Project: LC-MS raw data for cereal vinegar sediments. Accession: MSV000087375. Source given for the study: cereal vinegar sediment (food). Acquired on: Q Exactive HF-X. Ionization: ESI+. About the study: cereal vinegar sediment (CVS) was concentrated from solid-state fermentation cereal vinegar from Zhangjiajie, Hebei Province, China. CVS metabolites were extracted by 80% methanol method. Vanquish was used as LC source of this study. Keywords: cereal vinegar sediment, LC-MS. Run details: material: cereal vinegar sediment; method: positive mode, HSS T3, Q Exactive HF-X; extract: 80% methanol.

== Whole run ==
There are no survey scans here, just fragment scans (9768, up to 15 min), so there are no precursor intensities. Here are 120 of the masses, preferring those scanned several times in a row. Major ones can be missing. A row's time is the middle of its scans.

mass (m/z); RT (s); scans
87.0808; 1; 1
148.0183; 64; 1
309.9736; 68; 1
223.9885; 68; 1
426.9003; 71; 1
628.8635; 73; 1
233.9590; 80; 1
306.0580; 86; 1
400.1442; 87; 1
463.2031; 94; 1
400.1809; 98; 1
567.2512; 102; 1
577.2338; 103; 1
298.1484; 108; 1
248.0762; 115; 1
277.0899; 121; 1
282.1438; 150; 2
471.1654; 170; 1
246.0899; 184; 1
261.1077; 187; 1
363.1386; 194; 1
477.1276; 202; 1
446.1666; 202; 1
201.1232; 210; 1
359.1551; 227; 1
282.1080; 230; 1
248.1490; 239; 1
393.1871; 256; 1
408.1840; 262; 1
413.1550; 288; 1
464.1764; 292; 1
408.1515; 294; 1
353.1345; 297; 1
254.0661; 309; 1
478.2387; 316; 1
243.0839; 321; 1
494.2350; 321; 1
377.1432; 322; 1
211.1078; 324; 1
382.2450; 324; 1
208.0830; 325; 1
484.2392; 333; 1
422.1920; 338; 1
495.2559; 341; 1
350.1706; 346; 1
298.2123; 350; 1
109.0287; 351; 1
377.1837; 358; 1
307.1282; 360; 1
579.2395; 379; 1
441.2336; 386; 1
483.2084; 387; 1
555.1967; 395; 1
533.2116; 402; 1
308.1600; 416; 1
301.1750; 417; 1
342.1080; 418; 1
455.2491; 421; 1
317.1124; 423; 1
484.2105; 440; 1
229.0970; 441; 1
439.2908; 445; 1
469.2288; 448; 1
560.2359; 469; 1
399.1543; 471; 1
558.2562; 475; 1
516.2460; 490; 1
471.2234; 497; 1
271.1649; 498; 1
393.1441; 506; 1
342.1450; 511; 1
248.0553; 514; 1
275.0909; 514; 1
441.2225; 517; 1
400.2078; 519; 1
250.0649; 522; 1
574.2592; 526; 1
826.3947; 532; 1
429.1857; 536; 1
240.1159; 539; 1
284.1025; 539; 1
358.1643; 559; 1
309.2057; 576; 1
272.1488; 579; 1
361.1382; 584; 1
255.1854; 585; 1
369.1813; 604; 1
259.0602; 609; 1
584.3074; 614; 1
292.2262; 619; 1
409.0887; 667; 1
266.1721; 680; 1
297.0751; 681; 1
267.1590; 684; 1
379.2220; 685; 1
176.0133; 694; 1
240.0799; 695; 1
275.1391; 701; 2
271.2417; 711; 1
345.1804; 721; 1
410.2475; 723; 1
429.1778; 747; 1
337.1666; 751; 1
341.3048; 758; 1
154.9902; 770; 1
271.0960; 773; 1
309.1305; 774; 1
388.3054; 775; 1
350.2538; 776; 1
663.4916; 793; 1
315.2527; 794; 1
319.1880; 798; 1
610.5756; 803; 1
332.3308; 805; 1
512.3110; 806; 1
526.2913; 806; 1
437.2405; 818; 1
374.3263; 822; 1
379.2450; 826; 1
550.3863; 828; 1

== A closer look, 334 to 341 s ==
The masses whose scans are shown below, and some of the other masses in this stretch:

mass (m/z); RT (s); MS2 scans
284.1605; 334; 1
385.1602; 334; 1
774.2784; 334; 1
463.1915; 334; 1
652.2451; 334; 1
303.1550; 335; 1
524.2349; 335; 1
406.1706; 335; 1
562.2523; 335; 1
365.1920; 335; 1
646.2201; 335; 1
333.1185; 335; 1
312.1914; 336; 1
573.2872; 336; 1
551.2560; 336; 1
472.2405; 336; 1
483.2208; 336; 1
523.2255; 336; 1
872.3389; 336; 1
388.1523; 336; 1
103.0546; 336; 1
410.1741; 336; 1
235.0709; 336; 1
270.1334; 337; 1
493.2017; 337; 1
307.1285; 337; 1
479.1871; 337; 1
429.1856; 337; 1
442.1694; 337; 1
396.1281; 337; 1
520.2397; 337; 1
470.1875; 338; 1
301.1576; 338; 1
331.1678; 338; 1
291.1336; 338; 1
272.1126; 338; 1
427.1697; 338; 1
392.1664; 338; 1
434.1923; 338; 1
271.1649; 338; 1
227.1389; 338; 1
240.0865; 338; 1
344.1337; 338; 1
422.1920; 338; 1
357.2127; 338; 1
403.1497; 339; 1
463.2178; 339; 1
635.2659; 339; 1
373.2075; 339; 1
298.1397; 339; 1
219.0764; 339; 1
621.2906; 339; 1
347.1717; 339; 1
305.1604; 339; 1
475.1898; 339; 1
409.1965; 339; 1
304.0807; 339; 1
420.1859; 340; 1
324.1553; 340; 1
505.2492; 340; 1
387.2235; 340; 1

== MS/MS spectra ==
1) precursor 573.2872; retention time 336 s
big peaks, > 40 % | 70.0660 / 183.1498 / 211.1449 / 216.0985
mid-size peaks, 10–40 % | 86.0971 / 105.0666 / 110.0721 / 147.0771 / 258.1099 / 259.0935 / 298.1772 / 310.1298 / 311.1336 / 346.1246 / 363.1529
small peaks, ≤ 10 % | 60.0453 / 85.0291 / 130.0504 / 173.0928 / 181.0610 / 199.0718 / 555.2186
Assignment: Ion C24H41N6O10+, likely [M+H]+ of C24H40N6O10; structure open.
Fragment ions:
m/z 363.1529 C13H23N4O8+
m/z 346.1246 C11H18N6O7+•
m/z 310.1298 C15H20NO6+
m/z 298.1772 C14H24N3O4+
m/z 259.0935 C10H15N2O6+
m/z 258.1099 C10H16N3O5+
m/z 216.0985 C8H14N3O4+
m/z 211.1449 C11H19N2O2+
m/z 199.0718 C8H11N2O4+
m/z 183.1498 C10H19N2O+
m/z 181.0610 C8H9N2O3+
m/z 173.0928 C7H13N2O3+
m/z 147.0771 C5H11N2O3+
m/z 130.0504 C5H8NO3+
m/z 110.0721 C5H8N3+
m/z 105.0666 C3H9N2O2+
m/z 86.0971 C5H12N+
m/z 85.0291 C4H5O2+
m/z 70.0660 C4H8N+
m/z 60.0453 C2H6NO+

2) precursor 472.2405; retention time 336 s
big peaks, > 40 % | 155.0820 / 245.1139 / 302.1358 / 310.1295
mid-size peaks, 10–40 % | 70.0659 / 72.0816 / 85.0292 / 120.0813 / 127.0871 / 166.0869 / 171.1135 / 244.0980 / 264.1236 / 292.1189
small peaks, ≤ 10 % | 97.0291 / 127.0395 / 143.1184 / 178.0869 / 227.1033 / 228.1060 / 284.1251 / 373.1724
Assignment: Ion C20H34N5O8+, likely [M+H]+ of C20H33N5O8; structure open.
Possible structures for C20H33N5O8 [M+H]+ (probability):
CC(NC(=O)C(N)C(C)C)C(=O)NCC(=O)N1CCCC1C(=O)NC(CCC(=O)O)C(=O)O (in silico), p=0.10
none of these, p=0.90
Fragment ions:
m/z 373.1724 C15H25N4O7+
m/z 310.1295 C15H20NO6+
m/z 302.1358 C12H20N3O6+
m/z 292.1189 C15H18NO5+
m/z 284.1251 C12H18N3O5+
m/z 264.1236 C14H18NO4+
m/z 245.1139 C10H17N2O5+
m/z 244.0980 C14H14NO3+
m/z 227.1033 C10H15N2O4+
m/z 178.0869 C10H12NO2+
m/z 171.1135 C8H15N2O2+
m/z 166.0869 C9H12NO2+
m/z 155.0820 C7H11N2O2+
m/z 143.1184 C7H15N2O+
m/z 127.0871 C6H11N2O+
m/z 127.0395 C6H7O3+
m/z 120.0813 C8H10N+
m/z 97.0291 C5H5O2+
m/z 85.0292 C4H5O2+
m/z 72.0816 C4H10N+
m/z 70.0659 C4H8N+

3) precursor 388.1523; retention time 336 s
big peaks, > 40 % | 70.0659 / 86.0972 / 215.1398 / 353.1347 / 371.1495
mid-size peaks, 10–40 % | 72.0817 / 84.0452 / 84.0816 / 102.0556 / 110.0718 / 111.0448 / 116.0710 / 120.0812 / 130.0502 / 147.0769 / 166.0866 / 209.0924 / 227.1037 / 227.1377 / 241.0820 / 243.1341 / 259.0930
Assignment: Fragments with one fitting formula: 147.0769 C5H11N2O3+, 130.0502 C5H8NO3+, 120.0812 C8H10N+, 116.0710 C5H10NO2+, 111.0448 C6H7O2+, 110.0718 C5H8N3+, 102.0556 C4H8NO2+, 86.0972 C5H12N+, 84.0816 C5H10N+, 84.0452 C4H6NO+, 70.0659 C4H8N+.

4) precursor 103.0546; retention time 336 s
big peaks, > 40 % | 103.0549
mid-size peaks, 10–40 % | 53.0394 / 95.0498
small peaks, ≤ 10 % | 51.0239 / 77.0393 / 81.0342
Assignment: Composition C8H7+; not identified further.
Fragment ions:
m/z 103.0549 precursor
m/z 77.0393 C6H5+
m/z 53.0394 C4H5+
m/z 51.0239 C4H3+

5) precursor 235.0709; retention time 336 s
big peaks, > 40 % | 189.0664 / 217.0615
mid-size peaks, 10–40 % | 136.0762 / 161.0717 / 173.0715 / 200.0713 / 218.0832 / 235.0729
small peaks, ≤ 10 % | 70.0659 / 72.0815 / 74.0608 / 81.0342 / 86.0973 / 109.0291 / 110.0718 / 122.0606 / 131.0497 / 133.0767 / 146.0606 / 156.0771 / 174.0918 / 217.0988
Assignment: Ion C11H11N2O4+, likely [M+H]+ of C11H10N2O4; structure open.
Fragment ions:
m/z 235.0729 precursor
m/z 217.0615 C11H9N2O3+
m/z 189.0664 C10H9N2O2+
m/z 173.0715 C10H9N2O+
m/z 161.0717 C9H9N2O+
m/z 136.0762 C8H10NO+
m/z 122.0606 C7H8NO+
m/z 109.0291 C6H5O2+
m/z 81.0342 C5H5O+

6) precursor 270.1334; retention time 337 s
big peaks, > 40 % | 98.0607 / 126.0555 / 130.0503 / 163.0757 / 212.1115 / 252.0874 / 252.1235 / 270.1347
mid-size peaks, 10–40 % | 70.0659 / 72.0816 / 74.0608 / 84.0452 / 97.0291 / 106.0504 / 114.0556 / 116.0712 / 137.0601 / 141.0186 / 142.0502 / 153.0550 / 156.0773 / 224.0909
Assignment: Best ion formula, uncertain: C13H20NO5+.
Fragment ions:
m/z 270.1347 precursor
m/z 252.1235 C13H18NO4+
m/z 163.0757 C10H11O2+
m/z 153.0550 C8H9O3+
m/z 142.0502 C6H8NO3+
m/z 141.0186 C6H5O4+
m/z 137.0601 C8H9O2+
m/z 130.0503 C5H8NO3+
m/z 126.0555 C6H8NO2+
m/z 116.0712 C5H10NO2+
m/z 114.0556 C5H8NO2+
m/z 106.0504 C3H8NO3+
m/z 98.0607 C5H8NO+
m/z 97.0291 C5H5O2+
m/z 84.0452 C4H6NO+
m/z 74.0608 C3H8NO+
m/z 72.0816 C4H10N+
m/z 70.0659 C4H8N+

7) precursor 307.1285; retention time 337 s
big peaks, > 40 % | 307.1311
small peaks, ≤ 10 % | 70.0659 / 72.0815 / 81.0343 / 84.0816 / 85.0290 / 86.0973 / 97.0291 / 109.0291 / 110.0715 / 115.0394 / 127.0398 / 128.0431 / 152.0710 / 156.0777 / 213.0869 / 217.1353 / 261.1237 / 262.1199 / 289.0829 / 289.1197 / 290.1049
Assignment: Composition C15H19N2O5+; not identified further.
Fragment ions:
m/z 307.1311 precursor
m/z 289.1197 C15H17N2O4+
m/z 261.1237 C14H17N2O3+
m/z 217.1353 C13H17N2O+
m/z 213.0869 C9H13N2O4+
m/z 152.0710 C8H10NO2+
m/z 127.0398 C6H7O3+
m/z 115.0394 C5H7O3+
m/z 109.0291 C6H5O2+
m/z 97.0291 C5H5O2+
m/z 86.0973 C5H12N+
m/z 85.0290 C4H5O2+
m/z 84.0816 C5H10N+
m/z 81.0343 C5H5O+
m/z 72.0815 C4H10N+
m/z 70.0659 C4H8N+

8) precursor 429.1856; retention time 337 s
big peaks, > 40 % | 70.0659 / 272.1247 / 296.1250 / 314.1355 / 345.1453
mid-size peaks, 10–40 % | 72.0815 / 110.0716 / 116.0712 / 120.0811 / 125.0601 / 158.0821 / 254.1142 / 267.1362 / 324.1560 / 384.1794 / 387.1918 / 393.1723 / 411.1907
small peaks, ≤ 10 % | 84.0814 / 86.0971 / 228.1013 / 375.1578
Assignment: Fragments with one fitting formula: 158.0821 C7H12NO3+, 125.0601 C7H9O2+, 120.0811 C8H10N+, 116.0712 C5H10NO2+, 110.0716 C5H8N3+, 86.0971 C5H12N+, 84.0814 C5H10N+, 72.0815 C4H10N+, 70.0659 C4H8N+.

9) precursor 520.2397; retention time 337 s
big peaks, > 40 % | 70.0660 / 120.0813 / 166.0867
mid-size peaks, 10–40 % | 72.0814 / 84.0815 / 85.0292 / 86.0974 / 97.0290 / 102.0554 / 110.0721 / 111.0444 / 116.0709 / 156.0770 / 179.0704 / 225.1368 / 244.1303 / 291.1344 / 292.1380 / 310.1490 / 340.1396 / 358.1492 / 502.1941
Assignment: Fragments with one fitting formula: 156.0770 C6H10N3O2+, 120.0813 C8H10N+, 116.0709 C5H10NO2+, 111.0444 C6H7O2+, 110.0721 C5H8N3+, 102.0554 C4H8NO2+, 97.0290 C5H5O2+, 85.0292 C4H5O2+, 84.0815 C5H10N+, 72.0814 C4H10N+.

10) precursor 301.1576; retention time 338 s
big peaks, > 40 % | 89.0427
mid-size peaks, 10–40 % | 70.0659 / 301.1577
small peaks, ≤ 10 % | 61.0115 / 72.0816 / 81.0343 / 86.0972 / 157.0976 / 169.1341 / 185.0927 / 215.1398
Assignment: Ranked ion formulas (unconfirmed): C14H25N2O3S+, score 0.57. If right, neutral C14H24N2O3S, [M+H]+. Under C14H25N2O3S+: fragments: 215.1398 C10H19N2O3+, 169.1341 C9H17N2O+, 157.0976 C7H13N2O2+, 89.0427 C4H9S+, 70.0659 C4H8N+, 61.0115 C2H5S+.

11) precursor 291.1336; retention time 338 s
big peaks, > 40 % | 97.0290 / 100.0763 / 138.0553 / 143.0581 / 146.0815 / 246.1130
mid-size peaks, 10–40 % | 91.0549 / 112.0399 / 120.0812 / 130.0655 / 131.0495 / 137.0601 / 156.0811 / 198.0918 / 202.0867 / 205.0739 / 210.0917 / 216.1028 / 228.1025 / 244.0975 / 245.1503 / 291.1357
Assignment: Composition C15H19N2O4+; not identified further. May be an in-source fragment.
Fragment ions:
m/z 291.1357 precursor
m/z 246.1130 C14H16NO3+
m/z 244.0975 C14H14NO3+
m/z 228.1025 C14H14NO2+
m/z 216.1028 C13H14NO2+
m/z 210.0917 C14H12NO+
m/z 205.0739 C11H11NO3+•
m/z 202.0867 C12H12NO2+
m/z 198.0918 C13H12NO+
m/z 156.0811 C11H10N+
m/z 146.0815 C6H12NO3+
m/z 138.0553 C7H8NO2+
m/z 137.0601 C8H9O2+
m/z 131.0495 C9H7O+
m/z 130.0655 C9H8N+
m/z 120.0812 C8H10N+
m/z 112.0399 C5H6NO2+
m/z 100.0763 C5H10NO+
m/z 97.0290 C5H5O2+
m/z 91.0549 C7H7+

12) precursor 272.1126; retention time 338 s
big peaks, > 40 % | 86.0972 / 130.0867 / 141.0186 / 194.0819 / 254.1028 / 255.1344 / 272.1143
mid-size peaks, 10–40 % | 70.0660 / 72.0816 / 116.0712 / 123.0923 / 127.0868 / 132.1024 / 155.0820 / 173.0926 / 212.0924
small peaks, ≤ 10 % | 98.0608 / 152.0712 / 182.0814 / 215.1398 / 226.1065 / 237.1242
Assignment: Composition C12H18NO6+; not identified further.
Fragment ions:
m/z 272.1143 precursor
m/z 254.1028 C12H16NO5+
m/z 212.0924 C10H14NO4+
m/z 194.0819 C10H12NO3+
m/z 182.0814 C9H12NO3+
m/z 152.0712 C8H10NO2+
m/z 141.0186 C6H5O4+
m/z 132.1024 C6H14NO2+
m/z 130.0867 C6H12NO2+
m/z 116.0712 C5H10NO2+
m/z 98.0608 C5H8NO+
m/z 86.0972 C5H12N+
m/z 72.0816 C4H10N+
m/z 70.0660 C4H8N+

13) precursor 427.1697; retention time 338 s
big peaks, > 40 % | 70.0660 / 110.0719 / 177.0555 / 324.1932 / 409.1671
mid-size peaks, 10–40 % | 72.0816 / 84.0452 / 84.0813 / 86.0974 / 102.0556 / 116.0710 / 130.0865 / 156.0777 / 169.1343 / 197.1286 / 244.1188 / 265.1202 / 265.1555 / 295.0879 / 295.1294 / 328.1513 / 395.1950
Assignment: Losses from the precursor: C5H8O4 to 295.1294. Fragments with one fitting formula: 169.1343 C9H17N2O+, 156.0777 C6H10N3O2+, 130.0865 C6H12NO2+, 116.0710 C5H10NO2+, 110.0719 C5H8N3+, 102.0556 C4H8NO2+, 84.0813 C5H10N+, 84.0452 C4H6NO+.

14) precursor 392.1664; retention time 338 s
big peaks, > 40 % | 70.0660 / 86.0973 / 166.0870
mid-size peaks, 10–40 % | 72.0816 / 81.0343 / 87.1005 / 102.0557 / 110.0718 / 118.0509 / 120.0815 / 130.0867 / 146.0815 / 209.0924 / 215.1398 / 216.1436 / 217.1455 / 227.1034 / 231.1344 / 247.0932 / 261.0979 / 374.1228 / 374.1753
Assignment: Fragments with one fitting formula: 166.0870 C9H12NO2+, 146.0815 C6H12NO3+, 130.0867 C6H12NO2+, 120.0815 C8H10N+, 118.0509 C4H8NO3+, 110.0718 C5H8N3+, 102.0557 C4H8NO2+, 86.0973 C5H12N+, 81.0343 C5H5O+, 72.0816 C4H10N+.

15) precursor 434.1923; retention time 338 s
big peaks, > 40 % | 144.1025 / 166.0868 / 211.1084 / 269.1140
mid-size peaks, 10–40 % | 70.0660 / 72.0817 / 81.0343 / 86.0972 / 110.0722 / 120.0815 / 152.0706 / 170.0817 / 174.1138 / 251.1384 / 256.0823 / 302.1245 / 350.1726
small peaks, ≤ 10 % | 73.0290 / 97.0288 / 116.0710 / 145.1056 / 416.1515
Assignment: Ranked ion formulas (unconfirmed): C21H28N3O7+, score 0.12. Fragments with one fitting formula: 174.1138 C8H16NO3+, 170.0817 C8H12NO3+, 144.1025 C7H14NO2+, 120.0815 C8H10N+, 116.0710 C5H10NO2+, 110.0722 C5H8N3+, 97.0288 C5H5O2+, 86.0972 C5H12N+, 81.0343 C5H5O+, 73.0290 C3H5O2+.

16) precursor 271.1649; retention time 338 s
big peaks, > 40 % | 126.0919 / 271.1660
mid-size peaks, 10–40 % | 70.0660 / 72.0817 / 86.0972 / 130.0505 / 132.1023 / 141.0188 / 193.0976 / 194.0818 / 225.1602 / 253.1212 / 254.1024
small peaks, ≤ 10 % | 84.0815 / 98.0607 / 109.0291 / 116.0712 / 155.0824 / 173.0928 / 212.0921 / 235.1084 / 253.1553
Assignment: Composition C13H23N2O4+; not identified further.
Fragment ions:
m/z 271.1660 precursor
m/z 253.1553 C13H21N2O3+
m/z 225.1602 C12H21N2O2+
m/z 212.0921 C10H14NO4+
m/z 194.0818 C10H12NO3+
m/z 193.0976 C10H13N2O2+
m/z 173.0928 C7H13N2O3+
m/z 155.0824 C7H11N2O2+
m/z 141.0188 C6H5O4+
m/z 132.1023 C6H14NO2+
m/z 130.0505 C5H8NO3+
m/z 126.0919 C7H12NO+
m/z 116.0712 C5H10NO2+
m/z 109.0291 C6H5O2+
m/z 98.0607 C5H8NO+
m/z 86.0972 C5H12N+
m/z 84.0815 C5H10N+
m/z 72.0817 C4H10N+
m/z 70.0660 C4H8N+

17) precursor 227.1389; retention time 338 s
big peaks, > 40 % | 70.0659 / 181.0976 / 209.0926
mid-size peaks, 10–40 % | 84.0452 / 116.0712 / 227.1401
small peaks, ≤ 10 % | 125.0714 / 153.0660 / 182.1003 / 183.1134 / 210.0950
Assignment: Ion C11H19N2O3+, likely [M+H]+ of C11H18N2O3; structure open. Class: Carboxylic acids and derivatives.
Fragment ions:
m/z 227.1401 precursor
m/z 181.0976 C9H13N2O2+
m/z 125.0714 C6H9N2O+
m/z 116.0712 C5H10NO2+
m/z 84.0452 C4H6NO+
m/z 70.0659 C4H8N+

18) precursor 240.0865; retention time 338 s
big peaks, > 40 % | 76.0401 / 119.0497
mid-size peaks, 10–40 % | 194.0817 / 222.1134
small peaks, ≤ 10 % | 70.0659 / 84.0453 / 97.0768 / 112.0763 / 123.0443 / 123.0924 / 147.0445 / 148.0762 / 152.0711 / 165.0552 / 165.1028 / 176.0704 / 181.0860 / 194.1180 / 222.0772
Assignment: Composition C11H14NO5+; not identified further.
Fragment ions:
m/z 222.0772 C11H12NO4+
m/z 194.0817 C10H12NO3+
m/z 181.0860 C10H13O3+
m/z 165.0552 C9H9O3+
m/z 148.0762 C9H10NO+
m/z 119.0497 C8H7O+
m/z 76.0401 C2H6NO2+

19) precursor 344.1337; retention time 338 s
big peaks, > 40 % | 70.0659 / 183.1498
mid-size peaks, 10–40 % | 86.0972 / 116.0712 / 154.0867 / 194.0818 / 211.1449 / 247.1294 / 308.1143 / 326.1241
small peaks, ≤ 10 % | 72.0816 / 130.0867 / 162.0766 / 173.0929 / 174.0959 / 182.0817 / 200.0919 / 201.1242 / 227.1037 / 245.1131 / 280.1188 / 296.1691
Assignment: Ion C15H22NO8+, likely [M+H]+ of C15H21NO8; structure open. Class: Carboxylic acids and derivatives. This scan alone may not settle the call.
Possible structures for C15H21NO8 [M+H]+ (probability):
N-(1-deoxy-fructopyranos-1-yl)-tyrosine betaine, O=C(O)C(Cc1ccc(O)cc1)NCC1(O)OCC(O)C(O)C1O, p=0.09
N-Fructosyl tyrosine, O=C(O)C(Cc1ccc(O)cc1)NCC1(O)OC(CO)C(O)C1O, p=0.08
O=CC(NC(Cc1ccc(O)cc1)C(=O)O)C(O)C(O)C(O)CO (in silico), p=0.07
O=C(O)C(Cc1ccc(O)cc1)NCC(=O)C(O)C(O)C(O)CO, p=0.07
O=C(O)C(Cc1ccc(O)cc1)NC1(CO)OC(CO)C(O)C1O, p=0.03
none of these, p=0.66
Fragment ions:
m/z 326.1241 C15H20NO7+
m/z 308.1143 C15H18NO6+
m/z 280.1188 C14H18NO5+
m/z 194.0818 C10H12NO3+
m/z 182.0817 C9H12NO3+
m/z 162.0766 C6H12NO4+
m/z 154.0867 C8H12NO2+
m/z 116.0712 C5H10NO2+
m/z 86.0972 C5H12N+
m/z 72.0816 C4H10N+
m/z 70.0659 C4H8N+

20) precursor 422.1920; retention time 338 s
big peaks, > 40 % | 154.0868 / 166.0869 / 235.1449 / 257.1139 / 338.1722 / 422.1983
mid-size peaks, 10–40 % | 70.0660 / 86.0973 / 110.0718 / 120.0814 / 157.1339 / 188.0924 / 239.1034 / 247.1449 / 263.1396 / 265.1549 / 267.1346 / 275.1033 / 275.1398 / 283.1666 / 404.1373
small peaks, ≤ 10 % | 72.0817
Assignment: Ranked ion formulas (unconfirmed): C20H28N3O7+, score 0.59. If right, neutral C20H27N3O7, [M+H]+. Under C20H28N3O7+: assigned ions: 338.1722 C16H24N3O5+, 283.1666 C14H23N2O4+, 275.1398 C15H19N2O3+, 275.1033 C14H15N2O4+, 267.1346 C13H19N2O4+, 265.1549 C14H21N2O3+, 263.1396 C14H19N2O3+, 257.1139 C11H17N2O5+, 247.1449 C14H19N2O2+, 239.1034 C11H15N2O4+, 235.1449 C13H19N2O2+, 188.0924 C8H14NO4+, 166.0869 C9H12NO2+, 157.1339 C8H17N2O+, 154.0868 C8H12NO2+, 120.0814 C8H10N+, 110.0718 C5H8N3+, 86.0973 C5H12N+, 72.0817 C4H10N+, 70.0660 C4H8N+.

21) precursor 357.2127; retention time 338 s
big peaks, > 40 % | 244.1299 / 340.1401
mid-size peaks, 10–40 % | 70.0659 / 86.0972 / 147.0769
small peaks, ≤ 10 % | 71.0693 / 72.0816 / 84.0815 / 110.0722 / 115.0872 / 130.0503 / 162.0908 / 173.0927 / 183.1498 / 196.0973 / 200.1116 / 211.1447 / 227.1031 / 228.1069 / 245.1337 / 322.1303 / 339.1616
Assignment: Tentatively Ile-Pro-Gln, CCC(C)C(N)C(=O)N1CCCC1C(=O)NC(CCC(N)=O)C(=O)O or a related isomer (C16H28N4O5, [M+H]+).
Fragment ions:
m/z 244.1299 C10H18N3O4+
m/z 227.1031 C10H15N2O4+
m/z 211.1447 C11H19N2O2+
m/z 196.0973 C10H14NO3+
m/z 183.1498 C10H19N2O+
m/z 147.0769 C5H11N2O3+
m/z 130.0503 C5H8NO3+
m/z 115.0872 C5H11N2O+
m/z 86.0972 C5H12N+
m/z 70.0659 C4H8N+

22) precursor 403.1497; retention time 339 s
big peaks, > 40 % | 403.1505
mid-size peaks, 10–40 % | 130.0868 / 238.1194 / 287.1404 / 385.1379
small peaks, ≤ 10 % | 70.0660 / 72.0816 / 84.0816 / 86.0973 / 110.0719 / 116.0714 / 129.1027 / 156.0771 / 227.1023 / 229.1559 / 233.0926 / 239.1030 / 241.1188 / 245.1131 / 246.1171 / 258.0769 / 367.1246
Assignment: Fragments with one fitting formula: 156.0771 C6H10N3O2+, 130.0868 C6H12NO2+, 129.1027 C6H13N2O+, 116.0714 C5H10NO2+, 110.0719 C5H8N3+, 86.0973 C5H12N+, 84.0816 C5H10N+.

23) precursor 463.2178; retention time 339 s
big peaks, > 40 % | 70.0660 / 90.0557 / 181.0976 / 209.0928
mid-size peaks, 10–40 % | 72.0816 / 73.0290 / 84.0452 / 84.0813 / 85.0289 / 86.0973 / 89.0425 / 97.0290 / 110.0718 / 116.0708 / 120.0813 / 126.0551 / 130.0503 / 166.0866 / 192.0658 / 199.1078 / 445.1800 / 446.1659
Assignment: Ion C22H31N4O7+, likely [M+H]+ of C22H30N4O7; structure open.
Fragment ions:
m/z 209.0928 C10H13N2O3+
m/z 199.1078 C9H15N2O3+
m/z 192.0658 C10H10NO3+
m/z 181.0976 C9H13N2O2+
m/z 166.0866 C9H12NO2+
m/z 130.0503 C5H8NO3+
m/z 126.0551 C6H8NO2+
m/z 120.0813 C8H10N+
m/z 116.0708 C5H10NO2+
m/z 110.0718 C5H8N3+
m/z 97.0290 C5H5O2+
m/z 90.0557 C3H8NO2+
m/z 86.0973 C5H12N+
m/z 85.0289 C4H5O2+
m/z 84.0813 C5H10N+
m/z 84.0452 C4H6NO+
m/z 73.0290 C3H5O2+
m/z 72.0816 C4H10N+
m/z 70.0660 C4H8N+

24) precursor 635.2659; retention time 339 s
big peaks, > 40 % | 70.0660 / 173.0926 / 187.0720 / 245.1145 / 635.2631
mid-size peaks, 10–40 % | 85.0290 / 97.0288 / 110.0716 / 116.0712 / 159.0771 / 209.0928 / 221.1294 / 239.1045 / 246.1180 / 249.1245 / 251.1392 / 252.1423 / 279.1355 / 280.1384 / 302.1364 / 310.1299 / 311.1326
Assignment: Fragments with one fitting formula: 173.0926 C7H13N2O3+, 159.0771 C6H11N2O3+, 116.0712 C5H10NO2+, 110.0716 C5H8N3+, 97.0288 C5H5O2+, 85.0290 C4H5O2+.

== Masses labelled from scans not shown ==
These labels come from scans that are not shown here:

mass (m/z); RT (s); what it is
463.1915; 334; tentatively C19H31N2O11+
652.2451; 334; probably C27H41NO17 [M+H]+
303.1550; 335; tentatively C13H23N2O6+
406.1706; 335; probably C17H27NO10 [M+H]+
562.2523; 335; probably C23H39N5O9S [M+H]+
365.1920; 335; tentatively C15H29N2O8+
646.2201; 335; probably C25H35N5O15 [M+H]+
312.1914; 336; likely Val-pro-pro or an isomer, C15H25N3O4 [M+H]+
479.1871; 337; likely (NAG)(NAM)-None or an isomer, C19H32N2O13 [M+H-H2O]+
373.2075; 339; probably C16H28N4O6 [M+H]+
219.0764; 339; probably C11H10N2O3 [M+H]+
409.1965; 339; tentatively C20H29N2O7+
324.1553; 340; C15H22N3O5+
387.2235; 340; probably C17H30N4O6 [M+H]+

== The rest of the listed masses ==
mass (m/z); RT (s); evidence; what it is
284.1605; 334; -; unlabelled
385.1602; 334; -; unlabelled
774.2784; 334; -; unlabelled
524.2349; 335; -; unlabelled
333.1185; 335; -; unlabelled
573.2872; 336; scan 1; probably C24H40N6O10 [M+H]+
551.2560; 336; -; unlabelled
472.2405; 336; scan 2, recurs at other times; probably C20H33N5O8 [M+H]+ (perhaps background, or a peak's tail)
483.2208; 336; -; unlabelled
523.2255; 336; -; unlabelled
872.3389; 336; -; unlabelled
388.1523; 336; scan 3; unlabelled
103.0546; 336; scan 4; C8H7+
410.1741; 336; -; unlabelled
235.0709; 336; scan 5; probably C11H10N2O4 [M+H]+
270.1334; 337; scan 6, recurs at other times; tentatively C13H20NO5+ (perhaps background, or a peak's tail)
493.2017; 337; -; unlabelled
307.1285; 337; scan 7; C15H19N2O5+
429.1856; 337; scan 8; unlabelled
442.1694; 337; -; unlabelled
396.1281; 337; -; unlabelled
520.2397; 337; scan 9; unlabelled
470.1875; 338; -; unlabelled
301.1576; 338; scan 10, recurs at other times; unlabelled (perhaps background, or a peak's tail)
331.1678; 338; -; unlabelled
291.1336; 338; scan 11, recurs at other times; C15H19N2O4+ (perhaps background, or a peak's tail)
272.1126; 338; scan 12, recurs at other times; C12H18NO6+ (perhaps background, or a peak's tail)
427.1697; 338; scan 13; unlabelled
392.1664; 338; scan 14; unlabelled
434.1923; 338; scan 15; unlabelled
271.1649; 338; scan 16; C13H23N2O4+
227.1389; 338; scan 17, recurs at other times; probably C11H18N2O3 [M+H]+ (perhaps background, or a peak's tail)
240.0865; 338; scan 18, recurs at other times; C11H14NO5+ (perhaps background, or a peak's tail)
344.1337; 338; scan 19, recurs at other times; probably C15H21NO8 [M+H]+ (perhaps background, or a peak's tail)
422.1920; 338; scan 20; unlabelled
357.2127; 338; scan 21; tentatively Ile-Pro-Gln or an isomer, C16H28N4O5 [M+H]+
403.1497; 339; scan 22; unlabelled
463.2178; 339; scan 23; probably C22H30N4O7 [M+H]+
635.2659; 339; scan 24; unlabelled
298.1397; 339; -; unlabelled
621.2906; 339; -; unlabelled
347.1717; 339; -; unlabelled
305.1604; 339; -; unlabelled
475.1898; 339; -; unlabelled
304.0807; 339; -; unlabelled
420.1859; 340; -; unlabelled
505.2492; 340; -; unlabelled